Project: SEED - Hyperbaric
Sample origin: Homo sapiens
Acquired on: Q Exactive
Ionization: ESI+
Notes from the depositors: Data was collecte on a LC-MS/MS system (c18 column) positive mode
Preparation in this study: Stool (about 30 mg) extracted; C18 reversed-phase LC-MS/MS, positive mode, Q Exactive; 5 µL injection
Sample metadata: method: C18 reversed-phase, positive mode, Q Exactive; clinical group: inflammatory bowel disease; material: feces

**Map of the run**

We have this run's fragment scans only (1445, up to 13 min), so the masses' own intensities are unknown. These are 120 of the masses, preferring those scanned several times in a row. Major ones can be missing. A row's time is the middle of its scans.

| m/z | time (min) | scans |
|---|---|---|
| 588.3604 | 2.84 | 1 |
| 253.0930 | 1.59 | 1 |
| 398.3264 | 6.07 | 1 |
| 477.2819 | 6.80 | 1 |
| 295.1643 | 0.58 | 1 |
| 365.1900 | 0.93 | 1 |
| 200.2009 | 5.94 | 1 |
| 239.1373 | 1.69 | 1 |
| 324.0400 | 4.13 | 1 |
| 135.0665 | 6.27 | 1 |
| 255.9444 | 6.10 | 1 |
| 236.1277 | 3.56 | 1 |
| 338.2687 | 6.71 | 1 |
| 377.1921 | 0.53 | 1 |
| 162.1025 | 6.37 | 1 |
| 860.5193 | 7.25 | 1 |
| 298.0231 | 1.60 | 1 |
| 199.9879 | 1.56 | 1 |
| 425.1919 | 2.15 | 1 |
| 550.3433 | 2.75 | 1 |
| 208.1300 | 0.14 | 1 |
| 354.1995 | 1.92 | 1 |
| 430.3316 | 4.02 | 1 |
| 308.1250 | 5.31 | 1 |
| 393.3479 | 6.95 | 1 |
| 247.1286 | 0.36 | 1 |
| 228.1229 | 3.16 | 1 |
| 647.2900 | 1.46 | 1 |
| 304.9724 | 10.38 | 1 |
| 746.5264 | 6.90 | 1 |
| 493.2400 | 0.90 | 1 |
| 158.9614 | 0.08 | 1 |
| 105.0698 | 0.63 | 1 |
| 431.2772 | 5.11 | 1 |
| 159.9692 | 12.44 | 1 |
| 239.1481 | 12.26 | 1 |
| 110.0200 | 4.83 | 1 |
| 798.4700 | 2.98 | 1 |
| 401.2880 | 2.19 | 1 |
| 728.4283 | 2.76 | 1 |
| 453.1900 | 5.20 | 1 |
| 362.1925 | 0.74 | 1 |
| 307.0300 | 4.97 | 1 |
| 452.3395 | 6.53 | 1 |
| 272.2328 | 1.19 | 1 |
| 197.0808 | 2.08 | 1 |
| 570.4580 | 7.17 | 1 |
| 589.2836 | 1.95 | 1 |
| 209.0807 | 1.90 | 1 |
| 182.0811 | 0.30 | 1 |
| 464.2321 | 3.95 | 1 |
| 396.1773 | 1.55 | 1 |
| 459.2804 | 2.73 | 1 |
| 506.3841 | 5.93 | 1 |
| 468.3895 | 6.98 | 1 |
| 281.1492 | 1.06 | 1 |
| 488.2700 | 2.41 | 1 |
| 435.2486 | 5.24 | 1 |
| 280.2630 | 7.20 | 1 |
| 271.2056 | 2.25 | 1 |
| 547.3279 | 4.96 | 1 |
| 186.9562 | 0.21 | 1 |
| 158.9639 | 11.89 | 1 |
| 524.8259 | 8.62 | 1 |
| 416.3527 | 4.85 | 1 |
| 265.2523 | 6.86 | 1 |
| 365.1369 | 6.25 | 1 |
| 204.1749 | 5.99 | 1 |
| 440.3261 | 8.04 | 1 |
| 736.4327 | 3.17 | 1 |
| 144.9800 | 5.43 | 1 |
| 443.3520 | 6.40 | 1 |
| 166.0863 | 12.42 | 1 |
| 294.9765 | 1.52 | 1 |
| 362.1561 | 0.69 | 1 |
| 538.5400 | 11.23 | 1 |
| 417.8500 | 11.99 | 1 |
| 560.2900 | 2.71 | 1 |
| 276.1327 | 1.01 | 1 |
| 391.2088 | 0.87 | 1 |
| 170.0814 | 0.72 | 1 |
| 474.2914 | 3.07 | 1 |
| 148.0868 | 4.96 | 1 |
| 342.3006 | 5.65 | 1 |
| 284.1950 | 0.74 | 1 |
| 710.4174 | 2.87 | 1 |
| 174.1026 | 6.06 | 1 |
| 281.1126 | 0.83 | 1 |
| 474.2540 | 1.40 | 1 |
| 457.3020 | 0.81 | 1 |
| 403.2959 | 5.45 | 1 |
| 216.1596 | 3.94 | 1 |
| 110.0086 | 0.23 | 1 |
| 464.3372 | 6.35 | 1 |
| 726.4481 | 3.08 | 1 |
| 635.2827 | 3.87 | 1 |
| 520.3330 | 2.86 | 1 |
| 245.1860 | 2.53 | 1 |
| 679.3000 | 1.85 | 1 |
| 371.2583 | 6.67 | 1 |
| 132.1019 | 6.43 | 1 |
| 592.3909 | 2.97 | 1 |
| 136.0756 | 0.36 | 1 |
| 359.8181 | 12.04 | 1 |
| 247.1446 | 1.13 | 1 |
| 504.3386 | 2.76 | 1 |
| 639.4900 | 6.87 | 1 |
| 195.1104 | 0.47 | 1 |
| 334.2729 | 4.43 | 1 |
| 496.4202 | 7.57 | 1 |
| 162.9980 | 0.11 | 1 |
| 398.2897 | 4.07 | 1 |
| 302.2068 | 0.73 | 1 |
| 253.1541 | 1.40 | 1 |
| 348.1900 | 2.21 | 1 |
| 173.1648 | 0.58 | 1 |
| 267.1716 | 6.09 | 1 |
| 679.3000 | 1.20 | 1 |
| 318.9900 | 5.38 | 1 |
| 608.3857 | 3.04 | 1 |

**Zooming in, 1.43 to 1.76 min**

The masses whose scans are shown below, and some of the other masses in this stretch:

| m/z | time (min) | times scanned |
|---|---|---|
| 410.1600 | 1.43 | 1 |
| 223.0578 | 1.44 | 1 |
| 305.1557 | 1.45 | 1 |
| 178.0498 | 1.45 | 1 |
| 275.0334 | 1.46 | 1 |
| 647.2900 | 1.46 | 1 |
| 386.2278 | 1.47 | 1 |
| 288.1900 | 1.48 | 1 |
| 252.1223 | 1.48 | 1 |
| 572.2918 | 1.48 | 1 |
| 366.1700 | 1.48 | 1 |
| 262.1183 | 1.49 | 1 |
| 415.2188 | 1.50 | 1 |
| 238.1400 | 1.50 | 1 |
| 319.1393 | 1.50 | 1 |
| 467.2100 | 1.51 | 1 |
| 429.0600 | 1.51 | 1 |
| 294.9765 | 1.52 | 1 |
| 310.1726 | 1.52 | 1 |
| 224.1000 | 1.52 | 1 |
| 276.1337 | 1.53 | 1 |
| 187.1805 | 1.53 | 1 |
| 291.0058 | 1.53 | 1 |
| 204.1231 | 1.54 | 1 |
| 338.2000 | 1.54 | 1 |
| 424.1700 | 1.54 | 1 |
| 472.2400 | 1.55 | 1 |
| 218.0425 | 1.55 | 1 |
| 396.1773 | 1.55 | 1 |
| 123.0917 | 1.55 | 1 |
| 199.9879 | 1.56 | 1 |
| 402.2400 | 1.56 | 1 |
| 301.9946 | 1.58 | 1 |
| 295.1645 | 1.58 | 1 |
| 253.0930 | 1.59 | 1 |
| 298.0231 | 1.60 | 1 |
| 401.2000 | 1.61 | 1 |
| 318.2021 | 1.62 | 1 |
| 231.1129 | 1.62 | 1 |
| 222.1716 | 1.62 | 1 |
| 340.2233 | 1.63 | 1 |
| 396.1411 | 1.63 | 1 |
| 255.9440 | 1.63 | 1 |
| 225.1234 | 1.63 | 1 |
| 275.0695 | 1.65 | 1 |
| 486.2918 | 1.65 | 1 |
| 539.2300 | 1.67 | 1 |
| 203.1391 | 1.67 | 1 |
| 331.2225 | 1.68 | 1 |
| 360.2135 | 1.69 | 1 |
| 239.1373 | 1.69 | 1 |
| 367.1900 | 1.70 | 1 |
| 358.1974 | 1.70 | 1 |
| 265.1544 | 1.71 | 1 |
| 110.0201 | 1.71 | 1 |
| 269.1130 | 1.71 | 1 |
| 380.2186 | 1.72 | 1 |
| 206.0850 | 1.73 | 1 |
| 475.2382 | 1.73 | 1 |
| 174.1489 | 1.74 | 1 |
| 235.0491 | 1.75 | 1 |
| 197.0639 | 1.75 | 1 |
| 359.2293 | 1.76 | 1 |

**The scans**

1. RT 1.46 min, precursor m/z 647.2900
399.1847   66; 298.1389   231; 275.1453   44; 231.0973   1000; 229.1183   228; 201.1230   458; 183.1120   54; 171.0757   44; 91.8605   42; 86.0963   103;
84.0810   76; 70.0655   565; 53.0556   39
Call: Ion C26H43N6O13+, likely [M+H]+ of C26H42N6O13; structure open.
Possible structures for C26H42N6O13 [M+H]+ (probability): CC(C)CC(NC(=O)C(N)CC(=O)O)C(=O)NC(CO)C(=O)NC(C(=O)N1CCCC1C(=O)NC(CC(=O)O)C(=O)O)C(C)O (in silico), p=0.12 | other, p=0.88
Annotated peaks: 70.0655: C4H8N+ | 84.0810: C5H10N+ | 86.0963: C5H12N+ | 171.0757: C7H11N2O3+ | 183.1120: C9H15N2O2+ | 201.1230: C9H17N2O3+ | 229.1183: C10H17N2O4+ | 231.0973: C9H15N2O5+ | 275.1453: C9H19N6O4+

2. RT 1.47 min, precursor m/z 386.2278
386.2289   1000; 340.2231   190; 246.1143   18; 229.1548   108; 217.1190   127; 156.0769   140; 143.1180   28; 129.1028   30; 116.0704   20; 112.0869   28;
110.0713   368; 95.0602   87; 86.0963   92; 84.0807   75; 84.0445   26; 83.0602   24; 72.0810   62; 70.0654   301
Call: Tentative composition C18H32N3O6+.
Annotated peaks: 70.0654: C4H8N+ | 72.0810: C4H10N+ | 83.0602: C4H7N2+ | 84.0445: C4H6NO+ | 84.0807: C5H10N+ | 86.0963: C5H12N+ | 95.0602: C5H7N2+ | 110.0713: C5H8N3+ | 112.0869: C5H10N3+ | 116.0704: C5H10NO2+ | 129.1028: C6H13N2O+ | 143.1180: C7H15N2O+ | 156.0769: C6H10N3O2+ | 217.1190: C9H17N2O4+ | 229.1548: C11H21N2O3+ | 340.2231: C17H30N3O4+ (CH2O2 lost) | 386.2289: C18H32N3O6+ (precursor)

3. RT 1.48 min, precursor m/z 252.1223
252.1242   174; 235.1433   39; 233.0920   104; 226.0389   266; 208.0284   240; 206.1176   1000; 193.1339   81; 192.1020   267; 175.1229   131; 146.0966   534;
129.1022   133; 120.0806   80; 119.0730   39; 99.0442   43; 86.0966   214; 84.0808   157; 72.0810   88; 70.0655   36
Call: Ion C13H18NO4+, likely [M+H]+ of C13H17NO4; structure open.
Annotated peaks: 72.0810: C4H10N+ | 84.0808: C5H10N+ | 86.0966: C5H12N+ | 99.0442: C5H7O2+ | 120.0806: C8H10N+ | 146.0966: C10H12N+ | 192.1020: C11H14NO2+ (C2H4O2 lost) | 206.1176: C12H16NO2+ (CH2O2 lost) | 252.1242: C13H18NO4+ (precursor)

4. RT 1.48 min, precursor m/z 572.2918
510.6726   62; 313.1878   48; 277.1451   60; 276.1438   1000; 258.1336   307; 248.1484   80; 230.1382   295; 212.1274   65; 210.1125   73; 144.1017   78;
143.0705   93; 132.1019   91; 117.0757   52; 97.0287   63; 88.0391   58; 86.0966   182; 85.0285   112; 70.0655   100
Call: Ion C24H46NO14+, likely [M+H]+ of C24H45NO14; structure open.
Annotated peaks: 70.0655: C4H8N+ | 85.0285: C4H5O2+ | 86.0966: C5H12N+ | 88.0391: C3H6NO2+ | 97.0287: C5H5O2+ | 132.1019: C6H14NO2+ | 143.0705: C7H11O3+ | 144.1017: C7H14NO2+ | 210.1125: C11H16NO3+ | 212.1274: C11H18NO3+ | 230.1382: C11H20NO4+ | 248.1484: C11H22NO5+ | 258.1336: C12H20NO5+ | 276.1438: C12H22NO6+

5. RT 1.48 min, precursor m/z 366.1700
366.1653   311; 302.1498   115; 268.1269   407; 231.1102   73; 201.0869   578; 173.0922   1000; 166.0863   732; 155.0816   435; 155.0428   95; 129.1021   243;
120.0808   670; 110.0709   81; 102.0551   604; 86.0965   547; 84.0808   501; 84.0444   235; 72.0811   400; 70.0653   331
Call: By mass alone: 173.0922 C7H13N2O3+, 155.0816 C7H11N2O2+, 120.0808 C8H10N+, 110.0709 C5H8N3+, 102.0551 C4H8NO2+, 86.0965 C5H12N+, 84.0808 C5H10N+, 84.0444 C4H6NO+, 72.0811 C4H10N+, 70.0653 C4H8N+.

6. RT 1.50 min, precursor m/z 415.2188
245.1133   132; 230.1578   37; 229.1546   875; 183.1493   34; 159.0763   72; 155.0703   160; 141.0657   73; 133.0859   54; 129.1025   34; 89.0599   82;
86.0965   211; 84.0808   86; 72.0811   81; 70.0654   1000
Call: Ion C18H31N4O7+, likely [M+H]+ of C18H30N4O7; structure open.
Annotated peaks: 70.0654: C4H8N+ | 72.0811: C4H10N+ | 84.0808: C5H10N+ | 86.0965: C5H12N+ | 89.0599: C4H9O2+ | 133.0859: C6H13O3+ | 141.0657: C6H9N2O2+ | 155.0703: C8H11O3+ | 159.0763: C6H11N2O3+ | 229.1546: C11H21N2O3+ | 245.1133: C10H17N2O5+

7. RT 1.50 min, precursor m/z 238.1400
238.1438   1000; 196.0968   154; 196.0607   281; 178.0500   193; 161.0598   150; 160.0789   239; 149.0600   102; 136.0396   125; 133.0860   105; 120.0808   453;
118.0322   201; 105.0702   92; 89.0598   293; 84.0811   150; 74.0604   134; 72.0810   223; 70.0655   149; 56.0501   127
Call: By mass alone: 133.0860 C6H13O3+, 89.0598 C4H9O2+, 84.0811 C5H10N+, 74.0604 C3H8NO+, 72.0810 C4H10N+, 70.0655 C4H8N+, 56.0501 C3H6N+.

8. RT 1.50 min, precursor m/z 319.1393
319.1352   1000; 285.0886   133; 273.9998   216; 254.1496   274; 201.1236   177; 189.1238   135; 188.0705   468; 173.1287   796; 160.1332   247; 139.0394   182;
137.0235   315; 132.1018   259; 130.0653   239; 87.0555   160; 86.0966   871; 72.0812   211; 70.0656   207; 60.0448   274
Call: Tentative formulas, best first: C15H19N4O4+, score 0.75. Top candidate: [M+H]+ of C15H18N4O4. Assuming C15H19N4O4+: assigned product ions: 188.0705 C11H10NO2+, 139.0394 C7H7O3+, 137.0235 C7H5O3+, 132.1018 C6H14NO2+, 130.0653 C9H8N+, 87.0555 C3H7N2O+, 86.0966 C5H12N+, 72.0812 C4H10N+, 70.0656 C4H8N+, 60.0448 C2H6NO+.

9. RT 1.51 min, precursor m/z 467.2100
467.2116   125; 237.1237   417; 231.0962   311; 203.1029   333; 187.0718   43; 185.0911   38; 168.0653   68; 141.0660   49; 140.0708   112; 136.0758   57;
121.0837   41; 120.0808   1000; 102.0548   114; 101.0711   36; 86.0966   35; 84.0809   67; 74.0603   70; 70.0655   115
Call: Tentative composition C19H32N4NaO8+. Another ion of the same compound would help confirm this.
Annotated peaks: 70.0655: C4H8N+ | 74.0603: C3H8NO+ | 84.0809: C5H10N+ | 102.0548: C4H8NO2+ | 120.0808: C8H10N+ | 136.0758: C8H10NO+ | 140.0708: C7H10NO2+ | 141.0660: C6H9N2O2+ | 168.0653: C8H10NO3+ | 187.0718: C7H11N2O4+ | 203.1029: C8H15N2O4+ | 231.0962: C7H16N2NaO5+ | 237.1237: C12H17N2O3+ | 467.2116: C19H32N4NaO8+ (precursor)

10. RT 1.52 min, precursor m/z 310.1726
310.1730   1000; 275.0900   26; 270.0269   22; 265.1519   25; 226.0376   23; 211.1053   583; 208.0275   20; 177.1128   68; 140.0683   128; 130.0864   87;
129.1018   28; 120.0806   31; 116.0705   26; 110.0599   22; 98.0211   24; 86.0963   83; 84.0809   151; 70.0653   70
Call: Ion C13H25N3NaO4+, likely [M+Na]+ of C13H25N3O4; structure open.
Possible structures for C13H25N3O4 [M+Na]+ (probability): Gly-Ile-Val, CCC(C)C(NC(=O)CN)C(=O)NC(C(=O)O)C(C)C, p=0.12 | Gly-Leu-Val, CC(C)CC(NC(=O)CN)C(=O)NC(C(=O)O)C(C)C, p=0.04 | Ile-Gly-Val, CCC(C)C(N)C(=O)NCC(=O)NC(C(=O)O)C(C)C, p=0.03 | other, p=0.81
Annotated peaks: 70.0653: C4H8N+ | 84.0809: C5H10N+ | 86.0963: C5H12N+ | 98.0211: C2H5NNaO2+ | 116.0705: C5H10NO2+ | 120.0806: C8H10N+ | 129.1018: C6H13N2O+ | 130.0864: C6H12NO2+ | 140.0683: C5H11NNaO2+ | 177.1128: C8H17O4+ | 211.1053: C8H16N2NaO3+ (C5H9NO lost) | 265.1519: C12H22N2NaO3+ (CH3NO lost) | 310.1730: C13H25N3NaO4+ (precursor)

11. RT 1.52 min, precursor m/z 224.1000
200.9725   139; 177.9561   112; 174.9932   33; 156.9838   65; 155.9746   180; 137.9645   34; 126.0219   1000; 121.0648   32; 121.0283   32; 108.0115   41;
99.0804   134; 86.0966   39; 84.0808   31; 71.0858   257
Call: By mass alone: 99.0804 C6H11O+, 71.0858 C5H11+.

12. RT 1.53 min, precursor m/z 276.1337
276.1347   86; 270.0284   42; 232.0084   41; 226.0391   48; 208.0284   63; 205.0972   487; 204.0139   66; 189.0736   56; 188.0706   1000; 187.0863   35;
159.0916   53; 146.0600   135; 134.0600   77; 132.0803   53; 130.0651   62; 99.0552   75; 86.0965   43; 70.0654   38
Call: The ion is C14H18N3O3+. Possibly formed in the source.
Annotated peaks: 86.0965: C5H12N+ | 99.0552: C4H7N2O+ | 130.0651: C9H8N+ | 132.0803: C9H10N+ | 134.0600: C8H8NO+ | 146.0600: C9H8NO+ | 159.0916: C10H11N2+ | 188.0706: C11H10NO2+ (C3H8N2O lost) | 205.0972: C11H13N2O2+ (C3H5NO lost) | 276.1347: C14H18N3O3+ (precursor)

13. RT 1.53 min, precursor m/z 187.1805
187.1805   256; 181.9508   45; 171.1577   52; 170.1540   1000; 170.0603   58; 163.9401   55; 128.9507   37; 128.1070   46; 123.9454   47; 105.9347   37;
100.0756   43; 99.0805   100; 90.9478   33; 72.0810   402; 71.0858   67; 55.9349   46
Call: [M+H]+ of C10H22N2O; a weak lead is putrescine-C6:0, CCCCCC(=O)NCCCCN or something close to it. The candidate was generated in silico.
Annotated peaks: 71.0858: C5H11+ | 72.0810: C4H10N+ | 99.0805: C6H11O+ (C4H12N2 lost) | 100.0756: C5H10NO+ (C5H13N lost) | 128.1070: C7H14NO+ (C3H9N lost) | 170.1540: C10H20NO+ (NH3 lost) | 187.1805: C10H23N2O+ (precursor)

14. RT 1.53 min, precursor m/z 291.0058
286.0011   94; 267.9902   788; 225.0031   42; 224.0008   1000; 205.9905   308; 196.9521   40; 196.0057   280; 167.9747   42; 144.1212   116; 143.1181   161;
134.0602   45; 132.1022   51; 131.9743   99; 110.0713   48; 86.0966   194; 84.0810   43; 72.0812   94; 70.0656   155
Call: By mass alone: 86.0966 C5H12N+, 72.0812 C4H10N+, 70.0656 C4H8N+.

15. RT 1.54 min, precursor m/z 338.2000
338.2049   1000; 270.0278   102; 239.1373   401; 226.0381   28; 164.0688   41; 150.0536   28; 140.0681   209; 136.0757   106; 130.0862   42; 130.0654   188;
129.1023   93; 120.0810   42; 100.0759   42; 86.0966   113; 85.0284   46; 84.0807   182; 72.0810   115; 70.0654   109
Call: By mass alone: 136.0757 C8H10NO+, 130.0654 C9H8N+, 129.1023 C6H13N2O+, 120.0810 C8H10N+, 100.0759 C5H10NO+, 86.0966 C5H12N+, 85.0284 C4H5O2+, 84.0807 C5H10N+, 72.0810 C4H10N+, 70.0654 C4H8N+.

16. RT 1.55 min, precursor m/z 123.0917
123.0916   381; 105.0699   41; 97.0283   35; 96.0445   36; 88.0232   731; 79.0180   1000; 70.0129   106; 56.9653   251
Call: Tentative composition C7H11N2+. This spectrum alone may not be enough to confirm it. Much of the strong signal is not assigned to this ion.

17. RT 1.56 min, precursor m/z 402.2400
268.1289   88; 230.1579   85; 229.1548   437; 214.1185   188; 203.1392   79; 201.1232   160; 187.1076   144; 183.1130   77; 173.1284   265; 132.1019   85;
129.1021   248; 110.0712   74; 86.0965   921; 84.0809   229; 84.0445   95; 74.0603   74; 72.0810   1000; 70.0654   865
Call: By mass alone: 110.0712 C5H8N3+, 86.0965 C5H12N+, 84.0809 C5H10N+, 84.0445 C4H6NO+, 74.0603 C3H8NO+, 72.0810 C4H10N+, 70.0654 C4H8N+.

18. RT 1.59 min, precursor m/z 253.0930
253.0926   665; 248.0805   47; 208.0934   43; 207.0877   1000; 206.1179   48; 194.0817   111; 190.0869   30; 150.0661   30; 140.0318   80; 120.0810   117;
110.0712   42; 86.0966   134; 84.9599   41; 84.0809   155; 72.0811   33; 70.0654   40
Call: Ion C10H13N4O4+, likely [M+H]+ of C10H12N4O4; structure open.
Annotated peaks: 84.0809: C5H10N+ | 110.0712: C5H8N3+ | 120.0810: C8H10N+ | 207.0877: C9H11N4O2+ (CH2O2 lost) | 253.0926: C10H13N4O4+ (precursor)

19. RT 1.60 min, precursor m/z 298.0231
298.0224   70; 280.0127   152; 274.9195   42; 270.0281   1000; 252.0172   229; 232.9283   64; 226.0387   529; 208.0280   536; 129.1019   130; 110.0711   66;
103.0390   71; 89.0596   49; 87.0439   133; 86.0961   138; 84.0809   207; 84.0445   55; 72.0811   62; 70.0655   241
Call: Neutral losses: H2O to 280.0127, CO to 270.0281, CH2O2 to 252.0172. By mass alone: 103.0390 C4H7O3+, 87.0439 C4H7O2+, 86.0961 C5H12N+, 84.0809 C5H10N+, 84.0445 C4H6NO+, 72.0811 C4H10N+, 70.0655 C4H8N+. Tentative formulas, best first: C8H12NO9S+, score 0.41.

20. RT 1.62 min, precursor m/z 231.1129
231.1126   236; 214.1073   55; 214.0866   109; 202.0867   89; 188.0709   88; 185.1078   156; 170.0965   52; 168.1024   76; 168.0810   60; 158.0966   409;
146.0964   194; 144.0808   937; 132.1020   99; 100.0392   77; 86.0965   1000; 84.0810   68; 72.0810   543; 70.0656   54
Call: Ion C13H15N2O2+, likely [M+H]+ of C13H14N2O2; structure open.
Possible structures for C13H14N2O2 [M+H]+ (probability): CN1Cc2[nH]c3ccccc3c2CC1C(=O)O, p=0.15 | Cc1cccc2c3c([nH]c12)CNC(C(=O)O)C3, p=0.06 | Cc1ccc2[nH]c3c(c2c1)CC(C(=O)O)NC3, p=0.05 | other, p=0.74
Annotated peaks: 70.0656: C4H8N+ | 72.0810: C4H10N+ | 84.0810: C5H10N+ | 100.0392: C4H6NO2+ | 144.0808: C10H10N+ (C3H5NO2 lost) | 146.0964: C10H12N+ (C3H3NO2 lost) | 158.0966: C11H12N+ (C2H3NO2 lost) | 168.0810: C12H10N+ (CH5NO2 lost) | 170.0965: C12H12N+ (CH3NO2 lost) | 185.1078: C12H13N2+ (CH2O2 lost) | 188.0709: C11H10NO2+ (C2H5N lost) | 202.0867: C12H12NO2+ (CH3N lost) | 214.0866: C13H12NO2+ (NH3 lost) | 231.1126: C13H15N2O2+ (precursor)

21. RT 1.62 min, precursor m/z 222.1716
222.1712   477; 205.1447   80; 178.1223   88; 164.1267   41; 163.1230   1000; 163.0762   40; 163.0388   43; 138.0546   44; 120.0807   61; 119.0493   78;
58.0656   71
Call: Ion C11H20N5+, likely [M+H]+ of C11H19N5; structure open.
Annotated peaks: 58.0656: C3H8N+ | 120.0807: C8H10N+ | 163.1230: C10H15N2+ (CH5N3 lost) | 205.1447: C11H17N4+ (NH3 lost) | 222.1712: C11H20N5+ (precursor)

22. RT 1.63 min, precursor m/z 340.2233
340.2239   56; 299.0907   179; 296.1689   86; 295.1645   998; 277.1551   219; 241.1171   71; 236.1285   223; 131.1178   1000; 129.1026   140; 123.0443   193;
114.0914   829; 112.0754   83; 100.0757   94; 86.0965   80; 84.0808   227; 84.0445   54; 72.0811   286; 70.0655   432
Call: Ion C17H30N3O4+, likely [M+NH4]+ of C17H26N2O4; structure open.
Annotated peaks: 70.0655: C4H8N+ | 72.0811: C4H10N+ | 84.0445: C4H6NO+ | 84.0808: C5H10N+ | 86.0965: C5H12N+ | 100.0757: C5H10NO+ | 112.0754: C6H10NO+ | 114.0914: C6H12NO+ | 123.0443: C7H7O2+ | 129.1026: C6H13N2O+ | 131.1178: C6H15N2O+ | 236.1285: C13H18NO3+ | 277.1551: C15H21N2O3+ | 295.1645: C15H23N2O4+ (C2H7N lost) | 340.2239: C17H30N3O4+ (precursor)

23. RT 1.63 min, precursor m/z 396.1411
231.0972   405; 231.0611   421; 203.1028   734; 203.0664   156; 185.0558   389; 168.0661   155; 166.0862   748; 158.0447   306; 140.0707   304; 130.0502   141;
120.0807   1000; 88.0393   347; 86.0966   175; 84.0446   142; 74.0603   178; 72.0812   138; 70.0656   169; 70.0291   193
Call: By mass alone: 168.0661 C8H10NO3+, 140.0707 C7H10NO2+, 130.0502 C5H8NO3+, 120.0807 C8H10N+, 88.0393 C3H6NO2+, 86.0966 C5H12N+, 84.0446 C4H6NO+, 74.0603 C3H8NO+, 72.0812 C4H10N+, 70.0656 C4H8N+, 70.0291 C3H4NO+. Tentative formulas, best first: C17H22N3O8+, score 0.13.

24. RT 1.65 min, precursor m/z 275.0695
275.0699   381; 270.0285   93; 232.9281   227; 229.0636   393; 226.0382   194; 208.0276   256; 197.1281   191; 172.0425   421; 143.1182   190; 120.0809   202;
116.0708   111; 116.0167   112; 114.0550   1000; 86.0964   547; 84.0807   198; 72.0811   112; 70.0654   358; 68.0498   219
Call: Ion C10H15N2O5S+, likely [M+H]+ of C10H14N2O5S; structure open.
Possible structures for C10H14N2O5S [M+H]+ (probability): Cc1noc(C)c1S(=O)(=O)N1CCCC1C(=O)O, p=0.10 | other, p=0.90
Annotated peaks: 68.0498: C4H6N+ | 70.0654: C4H8N+ | 72.0811: C4H10N+ | 84.0807: C5H10N+ | 86.0964: C5H12N+ | 114.0550: C5H8NO2+ | 116.0167: C4H6NOS+ | 116.0708: C5H10NO2+ | 120.0809: C8H10N+ | 143.1182: C7H15N2O+ | 172.0425: C7H10NO2S+ | 208.0276: C6H10NO5S+ (C4H5N lost) | 229.0636: C9H13N2O3S+ (CH2O2 lost) | 275.0699: C10H15N2O5S+ (precursor)

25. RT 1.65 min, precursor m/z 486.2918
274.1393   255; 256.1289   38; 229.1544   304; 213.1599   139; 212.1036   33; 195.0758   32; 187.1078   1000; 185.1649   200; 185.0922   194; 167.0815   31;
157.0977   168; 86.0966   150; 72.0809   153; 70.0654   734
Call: Ion C22H40N5O7+, likely [M+H]+ of C22H39N5O7; structure open. Likely class: Polypeptides.
Possible structures for C22H39N5O7 [M+H]+ (probability): CC(C)CC(NC(=O)C(N)C(C)C)C(=O)NC(CO)C(=O)N1CCCC1C(=O)NC(C)C(=O)O, p=0.11 | CCC(C)C(NC(=O)C(N)C(C)C)C(=O)NC(CO)C(=O)N1CCCC1C(=O)NC(C)C(=O)O (in silico), p=0.03 | other, p=0.86
Annotated peaks: 70.0654: C4H8N+ | 72.0809: C4H10N+ | 86.0966: C5H12N+ | 157.0977: C7H13N2O2+ | 185.0922: C8H13N2O3+ | 185.1649: C10H21N2O+ | 187.1078: C8H15N2O3+ | 213.1599: C11H21N2O2+ | 229.1544: C11H21N2O3+ | 274.1393: C11H20N3O5+

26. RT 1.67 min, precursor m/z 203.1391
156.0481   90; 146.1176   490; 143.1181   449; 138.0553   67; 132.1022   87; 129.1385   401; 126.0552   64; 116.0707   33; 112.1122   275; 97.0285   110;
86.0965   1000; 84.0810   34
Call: Ion C9H19N2O3+, likely [M+H]+ of C9H18N2O3; structure open.
Possible structures for C9H18N2O3 [M+H]+ (probability): methyl (2S,3S)-2-[(2-aminoacetyl)amino]-3-methylpentanoate, CCC(C)C(NC(=O)CN)C(=O)OC, p=0.11 | other, p=0.89
Annotated peaks: 86.0965: C5H12N+ | 97.0285: C5H5O2+ | 112.1122: C7H14N+ (C2H5NO3 lost) | 126.0552: C6H8NO2+ | 129.1385: C7H17N2+ (C2H2O3 lost) | 132.1022: C6H14NO2+ (C3H5NO lost) | 143.1181: C7H15N2O+ (C2H4O2 lost) | 146.1176: C7H16NO2+ (C2H3NO lost)

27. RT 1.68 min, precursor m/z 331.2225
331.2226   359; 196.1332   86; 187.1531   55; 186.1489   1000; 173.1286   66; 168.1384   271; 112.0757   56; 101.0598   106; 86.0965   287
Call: Ion C16H31N2O5+, likely [M+H]+ of C16H30N2O5; structure open.
Annotated peaks: 86.0965: C5H12N+ | 101.0598: C5H9O2+ | 112.0757: C6H10NO+ | 168.1384: C10H18NO+ | 173.1286: C8H17N2O2+ | 186.1489: C10H20NO2+ | 196.1332: C11H18NO2+ | 331.2226: C16H31N2O5+ (precursor)

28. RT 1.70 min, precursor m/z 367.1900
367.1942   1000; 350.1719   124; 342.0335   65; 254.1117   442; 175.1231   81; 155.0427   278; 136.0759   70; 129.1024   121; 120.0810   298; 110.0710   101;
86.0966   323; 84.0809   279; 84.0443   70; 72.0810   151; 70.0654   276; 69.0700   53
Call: By mass alone: 136.0759 C8H10NO+, 129.1024 C6H13N2O+, 120.0810 C8H10N+, 110.0710 C5H8N3+, 86.0966 C5H12N+, 84.0809 C5H10N+, 84.0443 C4H6NO+, 72.0810 C4H10N+, 70.0654 C4H8N+, 69.0700 C5H9+.

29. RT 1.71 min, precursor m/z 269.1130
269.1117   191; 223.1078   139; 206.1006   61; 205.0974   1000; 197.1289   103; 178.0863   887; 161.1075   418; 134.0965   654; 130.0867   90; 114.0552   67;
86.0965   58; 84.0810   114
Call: Ion C12H17N2O5+, likely [M+H]+ of C12H16N2O5; structure open.
Possible structures for C12H16N2O5 [M+H]+ (probability): NC(CCCCn1c(C=O)ccc1C(=O)O)C(=O)O (in silico), p=0.18 | other, p=0.82
Annotated peaks: 84.0810: C5H10N+ | 86.0965: C5H12N+ | 114.0552: C5H8NO2+ | 130.0867: C6H12NO2+ | 134.0965: C9H12N+ | 161.1075: C10H13N2+ | 178.0863: C10H12NO2+ (C2H5NO3 lost) | 197.1289: C10H17N2O2+ (C2O3 lost) | 205.0974: C11H13N2O2+ (CH2O2 + H2O lost) | 223.1078: C11H15N2O3+ (CH2O2 lost) | 269.1117: C12H17N2O5+ (precursor)

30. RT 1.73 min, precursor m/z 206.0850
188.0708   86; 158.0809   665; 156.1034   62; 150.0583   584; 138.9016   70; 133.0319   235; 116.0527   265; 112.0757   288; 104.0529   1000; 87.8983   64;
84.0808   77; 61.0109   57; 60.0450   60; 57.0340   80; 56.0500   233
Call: [M+H]+ of C8H15NO3S; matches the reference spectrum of CCC(=O)NC(CCSC)C(=O)O. Isomers are not excluded.
Annotated peaks: 56.0500: C3H6N+ | 57.0340: C3H5O+ | 61.0109: C2H5S+ | 104.0529: C4H10NS+ | 112.0757: C6H10NO+ (C2H6O2S lost) | 133.0319: C5H9O2S+ (piece *C(CCSC)C(=O)O) | 150.0583: C5H12NO2S+ (piece *NC(CCSC)C(=O)O) | 158.0809: C7H12NO3+ (CH4S lost)

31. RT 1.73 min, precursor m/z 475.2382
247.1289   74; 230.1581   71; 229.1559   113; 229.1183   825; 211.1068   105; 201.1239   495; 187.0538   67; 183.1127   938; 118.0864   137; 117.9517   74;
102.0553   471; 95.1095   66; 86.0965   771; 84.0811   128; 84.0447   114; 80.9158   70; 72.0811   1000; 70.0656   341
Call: The ion is C20H35N4O9+.
Annotated peaks: 70.0656: C4H8N+ | 72.0811: C4H10N+ | 84.0447: C4H6NO+ | 84.0811: C5H10N+ | 86.0965: C5H12N+ | 102.0553: C4H8NO2+ | 118.0864: C5H12NO2+ | 183.1127: C9H15N2O2+ | 201.1239: C9H17N2O3+ | 211.1068: C10H15N2O3+ | 229.1183: C10H17N2O4+ | 229.1559: C11H21N2O3+ | 247.1289: C10H19N2O5+

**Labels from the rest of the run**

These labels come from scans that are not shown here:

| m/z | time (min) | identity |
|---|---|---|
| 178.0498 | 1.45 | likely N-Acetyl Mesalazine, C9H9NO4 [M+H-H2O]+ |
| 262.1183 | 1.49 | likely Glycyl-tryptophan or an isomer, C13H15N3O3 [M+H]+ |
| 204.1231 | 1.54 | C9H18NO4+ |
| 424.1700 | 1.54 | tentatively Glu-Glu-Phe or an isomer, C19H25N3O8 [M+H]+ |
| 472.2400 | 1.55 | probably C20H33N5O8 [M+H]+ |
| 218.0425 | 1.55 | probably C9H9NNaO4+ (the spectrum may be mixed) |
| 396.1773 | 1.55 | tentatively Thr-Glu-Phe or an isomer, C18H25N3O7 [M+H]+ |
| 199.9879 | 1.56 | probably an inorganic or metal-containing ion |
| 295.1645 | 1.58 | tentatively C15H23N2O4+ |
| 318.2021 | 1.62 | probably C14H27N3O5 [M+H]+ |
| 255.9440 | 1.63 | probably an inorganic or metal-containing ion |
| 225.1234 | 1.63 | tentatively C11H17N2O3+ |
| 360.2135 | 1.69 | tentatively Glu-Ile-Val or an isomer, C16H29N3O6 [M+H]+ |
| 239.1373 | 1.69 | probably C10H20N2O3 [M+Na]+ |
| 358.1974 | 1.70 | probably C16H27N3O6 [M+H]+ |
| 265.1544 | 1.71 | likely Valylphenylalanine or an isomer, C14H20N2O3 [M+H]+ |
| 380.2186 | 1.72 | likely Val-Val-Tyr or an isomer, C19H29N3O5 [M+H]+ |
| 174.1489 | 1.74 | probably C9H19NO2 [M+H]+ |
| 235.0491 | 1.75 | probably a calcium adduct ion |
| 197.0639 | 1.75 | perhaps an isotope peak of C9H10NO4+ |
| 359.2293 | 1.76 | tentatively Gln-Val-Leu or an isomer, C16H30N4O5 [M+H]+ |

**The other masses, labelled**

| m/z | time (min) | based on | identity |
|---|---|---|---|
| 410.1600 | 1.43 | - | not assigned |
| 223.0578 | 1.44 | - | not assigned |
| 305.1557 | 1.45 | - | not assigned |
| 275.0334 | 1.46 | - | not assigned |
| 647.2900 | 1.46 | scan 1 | probably C26H42N6O13 [M+H]+ |
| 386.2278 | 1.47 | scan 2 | tentatively C18H32N3O6+ |
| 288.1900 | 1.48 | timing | probably [M+H]+ of the molecule that gives 310.1726 (C13H25N3O4) |
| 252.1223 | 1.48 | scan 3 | probably C13H17NO4 [M+H]+ |
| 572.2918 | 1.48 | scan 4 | probably C24H45NO14 [M+H]+ |
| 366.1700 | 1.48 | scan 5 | not assigned |
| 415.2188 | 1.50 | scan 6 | probably C18H30N4O7 [M+H]+ |
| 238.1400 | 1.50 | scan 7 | not assigned |
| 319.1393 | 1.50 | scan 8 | not assigned |
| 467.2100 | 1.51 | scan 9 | tentatively C19H32N4NaO8+ |
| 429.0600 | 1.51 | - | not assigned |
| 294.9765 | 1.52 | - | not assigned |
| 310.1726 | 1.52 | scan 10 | probably C13H25N3O4 [M+Na]+ |
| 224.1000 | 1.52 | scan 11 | not assigned |
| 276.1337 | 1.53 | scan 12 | C14H18N3O3+ |
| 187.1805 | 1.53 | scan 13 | tentatively putrescine-C6:0 or an isomer, C10H22N2O [M+H]+ |
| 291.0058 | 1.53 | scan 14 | not assigned |
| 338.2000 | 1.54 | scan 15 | not assigned |
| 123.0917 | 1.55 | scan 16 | tentatively C7H11N2+ (the spectrum may be mixed) |
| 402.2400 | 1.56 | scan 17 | not assigned |
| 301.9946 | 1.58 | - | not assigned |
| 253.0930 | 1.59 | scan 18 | probably C10H12N4O4 [M+H]+ |
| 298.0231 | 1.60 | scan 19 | not assigned |
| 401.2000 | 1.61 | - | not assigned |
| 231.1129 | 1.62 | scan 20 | probably C13H14N2O2 [M+H]+ |
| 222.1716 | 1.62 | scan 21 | probably C11H19N5 [M+H]+ |
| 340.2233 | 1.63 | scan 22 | probably C17H26N2O4 [M+NH4]+ |
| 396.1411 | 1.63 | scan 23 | not assigned |
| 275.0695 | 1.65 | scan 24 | probably C10H14N2O5S [M+H]+ |
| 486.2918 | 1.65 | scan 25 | probably C22H39N5O7 [M+H]+ |
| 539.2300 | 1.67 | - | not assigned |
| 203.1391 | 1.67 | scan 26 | probably C9H18N2O3 [M+H]+ |
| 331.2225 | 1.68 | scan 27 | probably C16H30N2O5 [M+H]+ |
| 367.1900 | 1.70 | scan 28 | not assigned |
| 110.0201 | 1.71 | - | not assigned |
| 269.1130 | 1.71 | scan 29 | probably C12H16N2O5 [M+H]+ |
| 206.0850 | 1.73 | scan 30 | putatively CCC(=O)NC(CCSC)C(=O)O, C8H15NO3S [M+H]+ |
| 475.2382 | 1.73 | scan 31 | C20H35N4O9+ |

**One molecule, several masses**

- At 1.52 min, 2 masses probably come from one molecule, C13H25N3O4: 310.1726 [M+Na]+ and 288.1900 [M+H]+.